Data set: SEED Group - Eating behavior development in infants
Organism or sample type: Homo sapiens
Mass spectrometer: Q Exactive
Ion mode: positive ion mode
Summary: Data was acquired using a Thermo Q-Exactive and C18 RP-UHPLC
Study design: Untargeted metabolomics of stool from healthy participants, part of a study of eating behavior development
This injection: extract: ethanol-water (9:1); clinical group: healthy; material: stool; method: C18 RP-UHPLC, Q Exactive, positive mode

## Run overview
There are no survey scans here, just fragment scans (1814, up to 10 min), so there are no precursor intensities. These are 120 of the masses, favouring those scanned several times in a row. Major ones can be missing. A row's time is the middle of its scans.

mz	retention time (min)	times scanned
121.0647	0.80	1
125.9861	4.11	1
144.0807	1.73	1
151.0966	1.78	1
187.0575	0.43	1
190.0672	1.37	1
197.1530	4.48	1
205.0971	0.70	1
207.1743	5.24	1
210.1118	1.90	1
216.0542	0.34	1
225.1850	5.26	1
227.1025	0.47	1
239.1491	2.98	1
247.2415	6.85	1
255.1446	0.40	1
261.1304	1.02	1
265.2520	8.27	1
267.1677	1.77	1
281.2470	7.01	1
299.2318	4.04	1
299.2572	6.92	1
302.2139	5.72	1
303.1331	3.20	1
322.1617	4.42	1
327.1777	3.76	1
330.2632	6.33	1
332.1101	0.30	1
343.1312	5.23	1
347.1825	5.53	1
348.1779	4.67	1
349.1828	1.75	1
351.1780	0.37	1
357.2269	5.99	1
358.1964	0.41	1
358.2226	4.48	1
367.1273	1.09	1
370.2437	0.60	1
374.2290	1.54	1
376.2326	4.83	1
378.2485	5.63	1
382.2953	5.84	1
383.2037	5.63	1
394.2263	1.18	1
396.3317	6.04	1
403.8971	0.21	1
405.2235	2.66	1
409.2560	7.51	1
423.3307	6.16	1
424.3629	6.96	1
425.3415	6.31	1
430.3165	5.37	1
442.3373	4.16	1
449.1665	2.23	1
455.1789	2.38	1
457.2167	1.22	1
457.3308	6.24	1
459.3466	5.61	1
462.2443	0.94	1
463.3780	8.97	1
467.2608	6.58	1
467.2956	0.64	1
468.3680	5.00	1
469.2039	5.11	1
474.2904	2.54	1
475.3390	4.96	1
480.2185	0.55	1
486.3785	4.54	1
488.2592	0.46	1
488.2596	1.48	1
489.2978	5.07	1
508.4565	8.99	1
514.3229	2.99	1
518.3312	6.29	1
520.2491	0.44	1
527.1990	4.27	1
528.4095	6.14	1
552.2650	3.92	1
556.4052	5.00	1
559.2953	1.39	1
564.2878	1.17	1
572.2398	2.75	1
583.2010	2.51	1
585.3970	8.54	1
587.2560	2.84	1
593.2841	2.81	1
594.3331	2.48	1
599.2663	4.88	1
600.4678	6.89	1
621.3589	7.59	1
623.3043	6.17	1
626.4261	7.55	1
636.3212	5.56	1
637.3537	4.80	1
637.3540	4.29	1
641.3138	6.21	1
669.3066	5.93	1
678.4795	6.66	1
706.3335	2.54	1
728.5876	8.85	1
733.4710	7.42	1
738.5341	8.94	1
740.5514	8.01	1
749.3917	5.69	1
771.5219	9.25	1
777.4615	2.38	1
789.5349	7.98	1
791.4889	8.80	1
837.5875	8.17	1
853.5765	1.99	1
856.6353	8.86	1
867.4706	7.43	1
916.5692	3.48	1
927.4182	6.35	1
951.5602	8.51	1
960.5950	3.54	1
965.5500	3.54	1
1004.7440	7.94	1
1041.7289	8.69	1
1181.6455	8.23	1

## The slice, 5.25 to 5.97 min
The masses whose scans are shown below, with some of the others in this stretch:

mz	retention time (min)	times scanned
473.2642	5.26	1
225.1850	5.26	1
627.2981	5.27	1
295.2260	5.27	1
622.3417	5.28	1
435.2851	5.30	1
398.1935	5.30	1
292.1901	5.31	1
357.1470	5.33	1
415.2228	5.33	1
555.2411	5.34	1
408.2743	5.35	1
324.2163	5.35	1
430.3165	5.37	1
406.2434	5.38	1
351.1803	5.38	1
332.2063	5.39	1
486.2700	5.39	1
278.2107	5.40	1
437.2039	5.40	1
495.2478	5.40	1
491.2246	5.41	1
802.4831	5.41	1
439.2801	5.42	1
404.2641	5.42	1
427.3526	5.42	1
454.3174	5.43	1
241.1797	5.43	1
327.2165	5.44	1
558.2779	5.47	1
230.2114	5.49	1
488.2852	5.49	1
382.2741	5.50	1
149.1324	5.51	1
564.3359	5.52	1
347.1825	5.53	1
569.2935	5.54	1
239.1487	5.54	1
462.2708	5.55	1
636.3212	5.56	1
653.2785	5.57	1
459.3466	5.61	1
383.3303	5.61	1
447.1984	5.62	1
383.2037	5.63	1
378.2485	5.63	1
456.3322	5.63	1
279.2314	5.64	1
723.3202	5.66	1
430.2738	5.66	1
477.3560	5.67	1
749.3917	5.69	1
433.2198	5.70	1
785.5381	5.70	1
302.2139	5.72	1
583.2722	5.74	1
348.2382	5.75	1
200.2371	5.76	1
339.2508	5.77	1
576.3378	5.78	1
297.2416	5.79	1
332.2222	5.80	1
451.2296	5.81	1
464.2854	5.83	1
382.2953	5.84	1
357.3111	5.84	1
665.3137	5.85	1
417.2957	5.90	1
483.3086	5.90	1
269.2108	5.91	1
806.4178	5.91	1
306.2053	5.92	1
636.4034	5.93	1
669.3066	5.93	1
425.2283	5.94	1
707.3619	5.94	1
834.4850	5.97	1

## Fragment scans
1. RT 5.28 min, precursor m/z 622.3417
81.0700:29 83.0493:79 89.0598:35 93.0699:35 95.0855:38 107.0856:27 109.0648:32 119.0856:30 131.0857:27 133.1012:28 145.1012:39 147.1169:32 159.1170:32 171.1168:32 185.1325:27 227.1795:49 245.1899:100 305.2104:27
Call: Ion C29H52NO13+, likely [M+NH4]+ of C29H48O13; structure open.
Peaks: 81.0700 C6H9+; 83.0493 C5H7O+; 89.0598 C4H9O2+; 93.0699 C7H9+; 95.0855 C7H11+; 107.0856 C8H11+; 109.0648 C7H9O+; 119.0856 C9H11+; 131.0857 C10H11+; 145.1012 C11H13+; 147.1169 C11H15+; 159.1170 C12H15+; 171.1168 C13H15+; 185.1325 C14H17+; 227.1795 C17H23+; 245.1899 C17H25O+; 305.2104 C19H29O3+

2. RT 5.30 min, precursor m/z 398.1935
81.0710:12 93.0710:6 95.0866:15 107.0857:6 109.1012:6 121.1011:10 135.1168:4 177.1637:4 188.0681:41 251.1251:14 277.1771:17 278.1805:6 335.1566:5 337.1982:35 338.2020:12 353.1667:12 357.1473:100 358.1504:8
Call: Low-mass fragments fit 121.1011 C9H13+, 109.1012 C8H13+, 107.0857 C8H11+. No formula scored well. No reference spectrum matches.

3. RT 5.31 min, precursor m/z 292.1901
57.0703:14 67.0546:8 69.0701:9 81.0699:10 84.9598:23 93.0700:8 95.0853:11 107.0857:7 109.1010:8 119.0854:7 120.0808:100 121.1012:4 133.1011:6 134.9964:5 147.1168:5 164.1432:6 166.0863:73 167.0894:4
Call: Tentative: Phe-C8:0 (C17H25NO3, [M+H]+), CCCCCCCC(=O)NC(Cc1ccccc1)C(=O)O, or a close isomer.
Peaks: 57.0703 C4H9+; 67.0546 C5H7+; 69.0701 C5H9+; 81.0699 C6H9+; 93.0700 C7H9+ (C10H17NO3 lost); 95.0853 C7H11+ (C10H15NO3 lost); 107.0857 C8H11+ (C9H15NO3 lost); 109.1010 C8H13+ (C9H13NO3 lost); 119.0854 C9H11+ (C8H15NO3 lost); 120.0808 C8H10N+ (C9H16O3 lost); 121.1012 C9H13+ (C8H13NO3 lost); 147.1168 C11H15+ (C6H11NO3 lost); 166.0863 C9H12NO2+ (C8H14O lost)

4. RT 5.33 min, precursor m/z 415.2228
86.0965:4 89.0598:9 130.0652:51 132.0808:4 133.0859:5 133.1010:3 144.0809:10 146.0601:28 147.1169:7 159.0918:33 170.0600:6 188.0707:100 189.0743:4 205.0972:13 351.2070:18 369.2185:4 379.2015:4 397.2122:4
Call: Ion C23H31N2O5+, likely [M+H]+ of C23H30N2O5; structure open. Likely class: Carboxylic acids and derivatives.
Peaks: 86.0965 C5H12N+; 130.0652 C9H8N+; 132.0808 C9H10N+; 144.0809 C10H10N+; 146.0601 C9H8NO+; 147.1169 C11H15+; 159.0918 C10H11N2+; 170.0600 C11H8NO+; 188.0707 C11H10NO2+; 205.0972 C11H13N2O2+; 351.2070 C22H27N2O2+ (CH2O2 + H2O lost); 369.2185 C22H29N2O3+ (CH2O2 lost)

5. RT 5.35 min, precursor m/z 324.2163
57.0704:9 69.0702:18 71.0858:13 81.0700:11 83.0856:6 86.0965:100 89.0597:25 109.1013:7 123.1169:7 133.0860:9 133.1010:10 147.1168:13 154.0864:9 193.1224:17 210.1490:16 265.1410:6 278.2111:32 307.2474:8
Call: Ion C18H30NO4+, likely [M+H]+ of C18H29NO4; structure open.
Peaks: 57.0704 C4H9+; 69.0702 C5H9+; 71.0858 C5H11+; 81.0700 C6H9+; 83.0856 C6H11+; 86.0965 C5H12N+; 109.1013 C8H13+; 123.1169 C9H15+; 147.1168 C11H15+ (C7H15NO4 lost); 154.0864 C8H12NO2+ (C10H18O2 lost); 193.1224 C12H17O2+ (C6H13NO2 lost); 210.1490 C12H20NO2+ (C6H10O2 lost); 278.2111 C17H28NO2+ (CH2O2 lost)
Structure candidates for C18H29NO4 [M+H]+, most likely first: 0.32 JA-L-Ile, CCC=CCC1C(=O)CCC1CC(=O)NC(C(=O)O)C(C)CC; 0.05 CCC=CCC1C(=O)CCC1CC(=O)NC(CC(C)C)C(=O)O; 0.63 other

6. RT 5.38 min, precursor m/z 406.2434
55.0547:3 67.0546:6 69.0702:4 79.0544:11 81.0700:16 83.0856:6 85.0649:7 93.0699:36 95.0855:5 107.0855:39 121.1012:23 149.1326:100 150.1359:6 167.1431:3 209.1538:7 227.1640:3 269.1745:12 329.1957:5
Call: Ion C19H36NO8+, likely [M+NH4]+ of C19H32O8; structure open.
Peaks: 67.0546 C5H7+; 69.0702 C5H9+; 79.0544 C6H7+; 81.0700 C6H9+; 83.0856 C6H11+; 85.0649 C5H9O+; 93.0699 C7H9+; 95.0855 C7H11+; 107.0855 C8H11+; 121.1012 C9H13+; 149.1326 C11H17+; 209.1538 C13H21O2+ (C6H15NO6 lost); 269.1745 C15H25O4+ (C4H11NO4 lost); 329.1957 C17H29O6+ (C2H7NO2 lost)

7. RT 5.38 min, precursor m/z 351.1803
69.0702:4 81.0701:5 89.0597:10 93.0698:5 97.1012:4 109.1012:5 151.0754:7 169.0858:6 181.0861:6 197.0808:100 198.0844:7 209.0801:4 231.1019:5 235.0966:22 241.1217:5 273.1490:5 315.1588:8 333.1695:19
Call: The ion is C19H27O6+.
Peaks: 69.0702 C5H9+; 81.0701 C6H9+; 89.0597 C4H9O2+; 93.0698 C7H9+; 97.1012 C7H13+; 109.1012 C8H13+; 151.0754 C9H11O2+; 169.0858 C9H13O3+ (C10H14O3 lost); 181.0861 C10H13O3+ (C9H14O3 lost); 197.0808 C10H13O4+ (C9H14O2 lost); 209.0801 C11H13O4+ (C8H14O2 lost); 231.1019 C14H15O3+ (C5H12O3 lost); 235.0966 C13H15O4+ (C6H12O2 lost); 241.1217 C16H17O2+; 273.1490 C17H21O3+ (C2H6O3 lost); 315.1588 C19H23O4+ (2 H2O lost); 333.1695 C19H25O5+ (H2O lost)

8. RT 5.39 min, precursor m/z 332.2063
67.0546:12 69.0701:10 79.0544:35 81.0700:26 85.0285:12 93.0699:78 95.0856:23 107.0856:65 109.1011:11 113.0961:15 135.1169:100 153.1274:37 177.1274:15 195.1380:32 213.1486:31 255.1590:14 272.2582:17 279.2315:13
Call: Ion C16H30NO6+, likely [M+NH4]+ of C16H26O6; structure open.
Peaks: 67.0546 C5H7+; 69.0701 C5H9+; 79.0544 C6H7+; 81.0700 C6H9+; 85.0285 C4H5O2+; 93.0699 C7H9+; 95.0856 C7H11+; 107.0856 C8H11+; 109.1011 C8H13+; 113.0961 C7H13O+; 135.1169 C10H15+ (C6H15NO6 lost); 153.1274 C10H17O+ (C6H13NO5 lost); 177.1274 C12H17O+; 195.1380 C12H19O2+ (C4H11NO4 lost); 213.1486 C12H21O3+ (C4H9NO3 lost); 255.1590 C14H23O4+ (C2H7NO2 lost)

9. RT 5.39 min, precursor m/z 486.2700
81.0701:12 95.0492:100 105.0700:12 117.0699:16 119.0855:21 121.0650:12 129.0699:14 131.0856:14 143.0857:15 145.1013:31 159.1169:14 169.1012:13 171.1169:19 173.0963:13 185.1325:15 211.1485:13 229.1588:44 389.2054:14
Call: Ion C24H40NO9+, likely [M+NH4]+ of C24H36O9; structure open.
Peaks: 81.0701 C6H9+; 95.0492 C6H7O+; 105.0700 C8H9+; 117.0699 C9H9+; 119.0855 C9H11+; 121.0650 C8H9O+; 129.0699 C10H9+; 131.0856 C10H11+; 143.0857 C11H11+; 145.1013 C11H13+; 159.1169 C12H15+; 169.1012 C13H13+; 171.1169 C13H15+; 173.0963 C12H13O+; 185.1325 C14H17+; 211.1485 C16H19+; 229.1588 C16H21O+; 389.2054 C18H31NO8+•

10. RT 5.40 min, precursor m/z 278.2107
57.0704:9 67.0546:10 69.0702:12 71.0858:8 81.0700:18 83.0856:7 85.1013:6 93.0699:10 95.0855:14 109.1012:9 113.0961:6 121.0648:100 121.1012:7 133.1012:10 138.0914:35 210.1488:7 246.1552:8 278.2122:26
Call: Ion C17H28NO2+, likely [M+H]+ of C17H27NO2; structure open.
Peaks: 57.0704 C4H9+; 67.0546 C5H7+; 69.0702 C5H9+; 71.0858 C5H11+; 81.0700 C6H9+ (C11H19NO2 lost); 83.0856 C6H11+ (C11H17NO2 lost); 85.1013 C6H13+ (C11H15NO2 lost); 93.0699 C7H9+ (C10H19NO2 lost); 95.0855 C7H11+ (C10H17NO2 lost); 109.1012 C8H13+ (C9H15NO2 lost); 113.0961 C7H13O+ (C10H15NO lost); 121.0648 C8H9O+ (C9H19NO lost); 121.1012 C9H13+ (C8H15NO2 lost); 138.0914 C8H12NO+ (C9H16O lost); 210.1488 C12H20NO2+ (C5H8 lost); 278.2122 C17H28NO2+ precursor
Structure candidates for C17H27NO2 [M+H]+, most likely first: 0.14 N-[2-(4-hydroxyphenyl)ethyl]nonanamide, CCCCCCCCC(=O)NCCc1ccc(O)cc1 (in silico); 0.09 CC(C)CCCCCC(=O)NCCc1ccc(O)cc1 (in silico); 0.77 other

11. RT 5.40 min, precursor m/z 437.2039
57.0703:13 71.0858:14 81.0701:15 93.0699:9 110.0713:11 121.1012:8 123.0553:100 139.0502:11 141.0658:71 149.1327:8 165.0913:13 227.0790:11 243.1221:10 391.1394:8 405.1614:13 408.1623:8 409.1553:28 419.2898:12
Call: Comes out with scan 4, and the two masses fit one molecule, C23H30N2O5, as [M+H]+ there and [M+Na]+ here. The ion is then C23H30N2NaO5+.
Peaks: 57.0703 C4H9+; 71.0858 C5H11+; 81.0701 C6H9+; 93.0699 C7H9+; 121.1012 C9H13+; 123.0553 C6H7N2O+; 139.0502 C6H7N2O2+; 141.0658 C6H9N2O2+; 149.1327 C11H17+; 165.0913 C10H13O2+; 227.0790 C11H12N2NaO2+; 243.1221 C12H19O5+ (C11H11N2Na lost)

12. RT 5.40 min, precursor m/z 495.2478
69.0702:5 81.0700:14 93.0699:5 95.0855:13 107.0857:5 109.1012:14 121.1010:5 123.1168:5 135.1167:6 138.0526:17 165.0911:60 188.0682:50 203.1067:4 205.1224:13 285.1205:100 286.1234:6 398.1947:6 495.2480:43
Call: Low-mass fragments fit 135.1167 C10H15+, 123.1168 C9H15+, 121.1010 C9H13+, 109.1012 C8H13+, 95.0855 C7H11+, 93.0699 C7H9+, 81.0700 C6H9+, 69.0702 C5H9+. Candidate ion formulas, none certain: C28H35N2O6+ 0.44. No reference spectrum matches.

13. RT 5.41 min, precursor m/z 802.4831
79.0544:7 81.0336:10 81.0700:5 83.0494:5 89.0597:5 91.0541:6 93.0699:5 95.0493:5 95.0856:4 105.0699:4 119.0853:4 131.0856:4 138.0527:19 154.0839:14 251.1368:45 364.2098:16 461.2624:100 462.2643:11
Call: Low-mass fragments fit 91.0541 C7H7+, 83.0494 C5H7O+, 81.0336 C5H5O+, 79.0544 C6H7+. No formula scored well. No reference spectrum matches.

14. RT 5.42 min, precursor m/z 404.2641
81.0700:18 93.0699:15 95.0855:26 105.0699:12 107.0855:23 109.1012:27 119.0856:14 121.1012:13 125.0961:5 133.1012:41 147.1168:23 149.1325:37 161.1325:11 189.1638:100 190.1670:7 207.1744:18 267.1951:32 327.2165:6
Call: Ion C20H38NO7+, likely [M+NH4]+ of C20H34O7; structure open.
Peaks: 81.0700 C6H9+; 93.0699 C7H9+; 95.0855 C7H11+; 105.0699 C8H9+; 107.0855 C8H11+; 109.1012 C8H13+; 119.0856 C9H11+; 121.1012 C9H13+; 125.0961 C8H13O+; 147.1168 C11H15+; 149.1325 C11H17+; 161.1325 C12H17+; 189.1638 C14H21+; 207.1744 C14H23O+ (C6H15NO6 lost); 267.1951 C16H27O3+ (C4H11NO4 lost); 327.2165 C18H31O5+ (C2H7NO2 lost)

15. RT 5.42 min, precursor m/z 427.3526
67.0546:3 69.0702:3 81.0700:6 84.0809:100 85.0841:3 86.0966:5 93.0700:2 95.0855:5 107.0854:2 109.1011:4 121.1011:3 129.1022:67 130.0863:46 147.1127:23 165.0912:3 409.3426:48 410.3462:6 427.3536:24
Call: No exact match. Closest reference: 3-hydroxytetradecanoyl lysine, CCCCCCCCCCCC(O)CC(=O)NC(CCCCN)C(=O)O ([M+H]+ 373.3061), shifted by +54.0470 (+C4H6). So [M+H]+ of C24H46N2O4. The formula is firmer than the structure.
Peaks: 67.0546 C5H7+; 69.0702 C5H9+; 81.0700 C6H9+; 84.0809 C5H10N+; 93.0700 C7H9+; 95.0855 C7H11+; 107.0854 C8H11+; 109.1011 C8H13+; 121.1011 C9H13+; 129.1022 C6H13N2O+; 130.0863 C6H12NO2+; 147.1127 C6H15N2O2+; 409.3426 C24H45N2O3+ (H2O lost); 427.3536 C24H47N2O4+ precursor

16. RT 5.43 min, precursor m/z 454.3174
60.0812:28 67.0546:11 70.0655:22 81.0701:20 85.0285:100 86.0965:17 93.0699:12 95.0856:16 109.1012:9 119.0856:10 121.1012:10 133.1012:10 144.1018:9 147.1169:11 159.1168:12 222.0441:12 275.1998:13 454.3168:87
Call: Fragments are those of a acylcarnitine. Mass fits CAR 18:3;O2, C25H43NO6, as [M+H]+.
Peaks: 60.0812 C3H10N+; 67.0546 C5H7+; 70.0655 C4H8N+; 81.0701 C6H9+; 85.0285 C4H5O2+; 86.0965 C5H12N+; 93.0699 C7H9+; 95.0856 C7H11+; 109.1012 C8H13+; 119.0856 C9H11+; 121.1012 C9H13+; 144.1018 C7H14NO2+; 147.1169 C11H15+; 159.1168 C12H15+; 275.1998 C18H27O2+ (C7H17NO4 lost); 454.3168 C25H44NO6+ precursor

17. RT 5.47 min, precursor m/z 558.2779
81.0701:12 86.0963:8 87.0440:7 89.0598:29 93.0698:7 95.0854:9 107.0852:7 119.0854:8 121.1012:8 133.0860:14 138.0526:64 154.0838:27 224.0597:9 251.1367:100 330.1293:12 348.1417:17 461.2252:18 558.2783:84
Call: Low-mass fragments fit 121.1012 C9H13+, 119.0854 C9H11+, 107.0852 C8H11+, 95.0854 C7H11+, 93.0698 C7H9+, 89.0598 C4H9O2+, 87.0440 C4H7O2+, 86.0963 C5H12N+, 81.0701 C6H9+. Commonly read as 89.0598 (polyethylene glycol unit), though other structures fit. No formula scored well. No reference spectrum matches.

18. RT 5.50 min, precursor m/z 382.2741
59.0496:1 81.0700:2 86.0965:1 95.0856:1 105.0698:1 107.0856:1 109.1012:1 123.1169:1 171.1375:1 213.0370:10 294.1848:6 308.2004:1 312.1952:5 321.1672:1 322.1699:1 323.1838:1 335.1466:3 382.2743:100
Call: Ion formula probably C25H36NO2+.
Peaks: 59.0496 C3H7O+; 81.0700 C6H9+; 86.0965 C5H12N+; 95.0856 C7H11+; 105.0698 C8H9+; 107.0856 C8H11+; 109.1012 C8H13+; 123.1169 C9H15+; 171.1375 C10H19O2+; 294.1848 C20H24NO+ (C5H12O lost); 308.2004 C21H26NO+ (C4H10O lost); 312.1952 C20H26NO2+ (C5H10 lost); 382.2743 C25H36NO2+ precursor

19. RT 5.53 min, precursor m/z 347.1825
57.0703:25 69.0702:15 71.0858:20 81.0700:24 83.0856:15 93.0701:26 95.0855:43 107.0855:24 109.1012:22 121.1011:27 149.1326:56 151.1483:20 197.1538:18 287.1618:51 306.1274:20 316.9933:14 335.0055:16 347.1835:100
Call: Neutral losses: C2H4O2 to 287.1618. Low-mass fragments fit 151.1483 C11H19+, 149.1326 C11H17+, 121.1011 C9H13+, 109.1012 C8H13+, 107.0855 C8H11+, 95.0855 C7H11+, 93.0701 C7H9+, 83.0856 C6H11+, 81.0700 C6H9+, 71.0858 C5H11+, 69.0702 C5H9+, 57.0703 C4H9+. No formula scored well. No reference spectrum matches.

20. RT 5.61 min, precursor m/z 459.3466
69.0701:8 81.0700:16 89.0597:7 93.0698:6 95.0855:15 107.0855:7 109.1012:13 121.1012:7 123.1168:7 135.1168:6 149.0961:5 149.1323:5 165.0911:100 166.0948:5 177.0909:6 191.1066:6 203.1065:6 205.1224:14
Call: The ion is C29H47O4+. Likely class: Prenol lipids.
Peaks: 69.0701 C5H9+; 81.0700 C6H9+; 93.0698 C7H9+; 95.0855 C7H11+; 107.0855 C8H11+; 109.1012 C8H13+; 121.1012 C9H13+; 123.1168 C9H15+; 135.1168 C10H15+; 149.0961 C10H13O+; 149.1323 C11H17+; 165.0911 C10H13O2+; 177.0909 C11H13O2+; 191.1066 C12H15O2+; 203.1065 C13H15O2+; 205.1224 C13H17O2+

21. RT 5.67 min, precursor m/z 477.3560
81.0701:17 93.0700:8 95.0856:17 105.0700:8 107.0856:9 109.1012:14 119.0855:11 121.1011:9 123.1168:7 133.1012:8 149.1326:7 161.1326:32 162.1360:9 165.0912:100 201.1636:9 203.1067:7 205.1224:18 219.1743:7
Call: The ion is C29H49O5+. Likely class: Prenol lipids.
Peaks: 81.0701 C6H9+; 93.0700 C7H9+; 95.0856 C7H11+; 105.0700 C8H9+; 107.0856 C8H11+; 109.1012 C8H13+; 119.0855 C9H11+; 121.1011 C9H13+; 123.1168 C9H15+; 149.1326 C11H17+; 161.1326 C12H17+; 165.0912 C10H13O2+; 201.1636 C15H21+; 203.1067 C13H15O2+; 205.1224 C13H17O2+; 219.1743 C15H23O+

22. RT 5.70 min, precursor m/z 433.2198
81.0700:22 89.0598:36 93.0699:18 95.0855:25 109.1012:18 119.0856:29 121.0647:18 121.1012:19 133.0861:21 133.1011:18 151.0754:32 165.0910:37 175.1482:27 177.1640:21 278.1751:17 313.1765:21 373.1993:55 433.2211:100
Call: Ion C22H34NaO7+, likely [M+Na]+ of C22H34O7; structure open.
Peaks: 81.0700 C6H9+; 89.0598 C4H9O2+; 93.0699 C7H9+; 95.0855 C7H11+; 109.1012 C8H13+; 119.0856 C9H11+; 121.0647 C8H9O+; 121.1012 C9H13+; 151.0754 C9H11O2+; 165.0910 C10H13O2+; 175.1482 C13H19+; 177.1640 C13H21+; 313.1765 C18H26NaO3+ (C4H8O4 lost); 373.1993 C20H30NaO5+ (C2H4O2 lost); 433.2211 C22H34NaO7+ precursor

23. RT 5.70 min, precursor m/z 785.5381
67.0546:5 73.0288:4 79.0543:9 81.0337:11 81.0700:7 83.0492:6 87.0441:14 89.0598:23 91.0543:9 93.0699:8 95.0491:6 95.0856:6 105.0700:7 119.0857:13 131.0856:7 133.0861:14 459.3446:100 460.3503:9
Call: Low-mass fragments fit 131.0856 C10H11+, 119.0857 C9H11+, 105.0700 C8H9+, 95.0856 C7H11+, 95.0491 C6H7O+, 93.0699 C7H9+, 91.0543 C7H7+, 89.0598 C4H9O2+, 87.0441 C4H7O2+, 83.0492 C5H7O+, 81.0700 C6H9+, 81.0337 C5H5O+, 79.0543 C6H7+. Commonly read as 89.0598 (polyethylene glycol unit), though other structures fit. No formula scored well. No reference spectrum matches.

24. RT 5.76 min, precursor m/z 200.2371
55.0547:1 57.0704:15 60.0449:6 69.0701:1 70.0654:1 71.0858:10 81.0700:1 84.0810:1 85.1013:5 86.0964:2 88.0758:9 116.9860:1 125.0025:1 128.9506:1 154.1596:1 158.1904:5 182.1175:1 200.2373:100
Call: The ion is C13H30N+.
Peaks: 55.0547 C4H7+; 57.0704 C4H9+ (C9H21N lost); 69.0701 C5H9+; 71.0858 C5H11+ (C8H19N lost); 85.1013 C6H13+ (C7H17N lost); 86.0964 C5H12N+ (C8H18 lost); 158.1904 C10H24N+ (C3H6 lost); 200.2373 C13H30N+ precursor

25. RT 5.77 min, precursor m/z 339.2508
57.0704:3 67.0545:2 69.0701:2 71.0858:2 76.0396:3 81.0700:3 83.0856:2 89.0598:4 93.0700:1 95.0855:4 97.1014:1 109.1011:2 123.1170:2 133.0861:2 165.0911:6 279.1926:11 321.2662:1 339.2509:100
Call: Ion C18H36NaO4+, likely [M+Na]+ of C18H36O4; structure open.
Peaks: 57.0704 C4H9+; 67.0545 C5H7+; 69.0701 C5H9+; 71.0858 C5H11+; 81.0700 C6H9+; 83.0856 C6H11+; 93.0700 C7H9+; 95.0855 C7H11+; 97.1014 C7H13+; 109.1011 C8H13+; 123.1170 C9H15+; 279.1926 C15H28NaO3+ (C3H8O lost); 339.2509 C18H36NaO4+ precursor

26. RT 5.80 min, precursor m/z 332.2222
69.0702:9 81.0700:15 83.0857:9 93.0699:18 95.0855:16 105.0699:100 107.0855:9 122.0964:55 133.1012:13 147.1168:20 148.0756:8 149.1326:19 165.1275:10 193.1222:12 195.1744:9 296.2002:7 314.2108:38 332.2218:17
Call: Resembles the [M+H]+ spectrum of FA 11:1;O amide of phenethylamine (m/z 304.2271); the precursor differs by +CO. Formula C20H29NO3, [M+H]+. The link is tentative.
Peaks: 69.0702 C5H9+; 81.0700 C6H9+; 83.0857 C6H11+; 93.0699 C7H9+; 95.0855 C7H11+; 105.0699 C8H9+; 107.0855 C8H11+; 122.0964 C8H12N+; 147.1168 C11H15+ (C9H15NO3 lost); 148.0756 C9H10NO+ (C11H20O2 lost); 165.1275 C11H17O+ (C9H13NO2 lost); 193.1222 C12H17O2+ (C8H13NO lost); 314.2108 C20H28NO2+ (H2O lost); 332.2218 C20H30NO3+ precursor

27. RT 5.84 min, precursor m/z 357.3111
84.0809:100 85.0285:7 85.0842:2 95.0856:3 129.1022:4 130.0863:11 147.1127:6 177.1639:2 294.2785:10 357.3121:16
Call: Ion C20H41N2O3+, likely [M+H]+ of C20H40N2O3; structure open.
Peaks: 84.0809 C5H10N+; 85.0285 C4H5O2+; 130.0863 C6H12NO2+; 147.1127 C6H15N2O2+; 294.2785 C19H36NO+ (CH5NO2 lost); 357.3121 C20H41N2O3+ precursor
Structure candidates for C20H40N2O3 [M+H]+, most likely first: 0.21 N6-myristoyl lysine, CCCCCCCCCCCCCC(=O)NCCCCC(N)C(=O)O; 0.05 Lys-C14:0, CCCCCCCCCCCCCC(=O)NC(CCCCN)C(=O)O; 0.74 other

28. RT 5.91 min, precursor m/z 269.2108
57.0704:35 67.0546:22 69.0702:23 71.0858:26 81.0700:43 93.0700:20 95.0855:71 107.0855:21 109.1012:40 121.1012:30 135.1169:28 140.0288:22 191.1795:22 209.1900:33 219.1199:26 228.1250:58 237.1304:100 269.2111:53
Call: The ion is C16H29O3+.
Peaks: 57.0704 C4H9+; 67.0546 C5H7+; 69.0702 C5H9+; 71.0858 C5H11+ (C11H18O3 lost); 81.0700 C6H9+ (C10H20O3 lost); 93.0700 C7H9+ (C9H20O3 lost); 95.0855 C7H11+ (C9H18O3 lost); 107.0855 C8H11+ (C8H18O3 lost); 109.1012 C8H13+ (C8H16O3 lost); 121.1012 C9H13+ (C7H16O3 lost); 135.1169 C10H15+ (C6H14O3 lost); 191.1795 C14H23+ (C2H6O3 lost); 209.1900 C14H25O+ (C2H4O2 lost); 269.2111 C16H29O3+ precursor

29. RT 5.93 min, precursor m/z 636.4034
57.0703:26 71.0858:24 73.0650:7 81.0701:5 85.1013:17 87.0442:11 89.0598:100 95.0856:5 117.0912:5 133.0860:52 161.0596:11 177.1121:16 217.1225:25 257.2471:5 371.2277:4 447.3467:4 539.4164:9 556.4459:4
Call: Low-mass fragments fit 117.0912 C6H13O2+, 95.0856 C7H11+, 89.0598 C4H9O2+, 87.0442 C4H7O2+, 85.1013 C6H13+, 73.0650 C4H9O+, 71.0858 C5H11+, 57.0703 C4H9+. Commonly read as 89.0598 (polyethylene glycol unit), though other structures fit. Candidate ion formulas, none certain: C35H59NO7P+ 0.37. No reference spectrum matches.

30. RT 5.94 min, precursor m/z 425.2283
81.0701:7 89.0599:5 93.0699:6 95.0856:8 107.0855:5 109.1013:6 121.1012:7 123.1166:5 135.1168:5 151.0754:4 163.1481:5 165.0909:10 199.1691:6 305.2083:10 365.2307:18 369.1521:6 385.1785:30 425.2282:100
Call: Low-mass fragments fit 163.1481 C12H19+, 135.1168 C10H15+, 123.1166 C9H15+, 121.1012 C9H13+, 109.1013 C8H13+, 107.0855 C8H11+, 95.0856 C7H11+, 93.0699 C7H9+, 89.0599 C4H9O2+, 81.0701 C6H9+. No formula scored well. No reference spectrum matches.

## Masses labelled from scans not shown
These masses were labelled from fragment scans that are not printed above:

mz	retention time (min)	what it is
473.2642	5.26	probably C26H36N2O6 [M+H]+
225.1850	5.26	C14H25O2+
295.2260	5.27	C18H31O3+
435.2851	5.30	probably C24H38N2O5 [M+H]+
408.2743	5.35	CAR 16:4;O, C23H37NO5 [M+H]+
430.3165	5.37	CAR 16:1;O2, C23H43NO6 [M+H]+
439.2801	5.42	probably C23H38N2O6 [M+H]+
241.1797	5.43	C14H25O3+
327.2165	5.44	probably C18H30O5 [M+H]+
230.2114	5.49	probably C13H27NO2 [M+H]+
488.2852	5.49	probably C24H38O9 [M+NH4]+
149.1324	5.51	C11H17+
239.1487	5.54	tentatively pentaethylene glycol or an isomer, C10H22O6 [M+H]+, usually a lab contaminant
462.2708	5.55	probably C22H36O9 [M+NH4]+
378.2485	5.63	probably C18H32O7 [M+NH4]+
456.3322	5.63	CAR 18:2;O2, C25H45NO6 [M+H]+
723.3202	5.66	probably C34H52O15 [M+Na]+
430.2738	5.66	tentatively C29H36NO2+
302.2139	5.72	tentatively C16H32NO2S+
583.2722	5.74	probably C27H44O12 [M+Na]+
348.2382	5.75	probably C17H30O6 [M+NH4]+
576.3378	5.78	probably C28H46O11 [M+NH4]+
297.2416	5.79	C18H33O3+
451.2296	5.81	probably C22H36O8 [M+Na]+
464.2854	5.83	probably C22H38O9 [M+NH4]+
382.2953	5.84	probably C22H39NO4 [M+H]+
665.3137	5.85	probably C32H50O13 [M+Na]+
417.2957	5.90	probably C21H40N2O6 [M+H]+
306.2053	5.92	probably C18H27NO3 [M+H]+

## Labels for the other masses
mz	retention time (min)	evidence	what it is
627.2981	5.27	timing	probably [M+Na]+ of the molecule that gives 622.3417 (C29H48O13)
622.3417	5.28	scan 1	probably C29H48O13 [M+NH4]+
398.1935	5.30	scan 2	no label
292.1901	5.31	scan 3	tentatively Phe-C8:0 or an isomer, C17H25NO3 [M+H]+
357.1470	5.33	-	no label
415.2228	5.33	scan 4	probably C23H30N2O5 [M+H]+
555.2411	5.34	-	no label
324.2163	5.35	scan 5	probably C18H29NO4 [M+H]+
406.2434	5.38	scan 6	probably C19H32O8 [M+NH4]+
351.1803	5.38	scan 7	C19H27O6+
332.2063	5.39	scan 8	probably C16H26O6 [M+NH4]+
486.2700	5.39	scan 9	probably C24H36O9 [M+NH4]+
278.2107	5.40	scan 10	probably C17H27NO2 [M+H]+
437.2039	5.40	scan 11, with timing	probably [M+Na]+ of the molecule that gives 415.2228 (C23H30N2O5)
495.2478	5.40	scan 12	no label
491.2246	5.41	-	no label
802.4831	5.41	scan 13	no label
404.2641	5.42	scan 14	probably C20H34O7 [M+NH4]+
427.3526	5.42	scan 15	probably C24H46N2O4 [M+H]+
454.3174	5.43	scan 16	CAR 18:3;O2, C25H43NO6 [M+H]+
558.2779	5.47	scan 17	no label
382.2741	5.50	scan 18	tentatively C25H36NO2+
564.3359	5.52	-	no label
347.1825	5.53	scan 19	no label
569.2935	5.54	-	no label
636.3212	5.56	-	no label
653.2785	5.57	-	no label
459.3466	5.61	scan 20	C29H47O4+
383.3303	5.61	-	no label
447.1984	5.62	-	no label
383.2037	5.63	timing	probably [M+Na]+ of the molecule that gives 378.2485 (C18H32O7)
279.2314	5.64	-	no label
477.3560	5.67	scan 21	C29H49O5+
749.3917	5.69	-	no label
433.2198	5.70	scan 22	probably C22H34O7 [M+Na]+
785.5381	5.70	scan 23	no label
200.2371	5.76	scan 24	C13H30N+
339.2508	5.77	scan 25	probably C18H36O4 [M+Na]+
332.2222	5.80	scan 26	probably C20H29NO3 [M+H]+
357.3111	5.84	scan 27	probably C20H40N2O3 [M+H]+
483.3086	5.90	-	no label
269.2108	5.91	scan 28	C16H29O3+
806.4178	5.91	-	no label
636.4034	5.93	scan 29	no label
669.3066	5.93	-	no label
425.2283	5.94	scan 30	no label
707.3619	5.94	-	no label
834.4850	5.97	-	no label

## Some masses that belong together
- At 5.28 min, 2 masses probably come from one molecule, C29H48O13: 622.3417 [M+NH4]+ and 627.2981 [M+Na]+.
- At 5.33 min, 2 masses probably come from one molecule, C23H30N2O5: 415.2228 [M+H]+ and 437.2039 [M+Na]+.
- At 5.63 min, 2 masses probably come from one molecule, C18H32O7: 378.2485 [M+NH4]+ and 383.2037 [M+Na]+.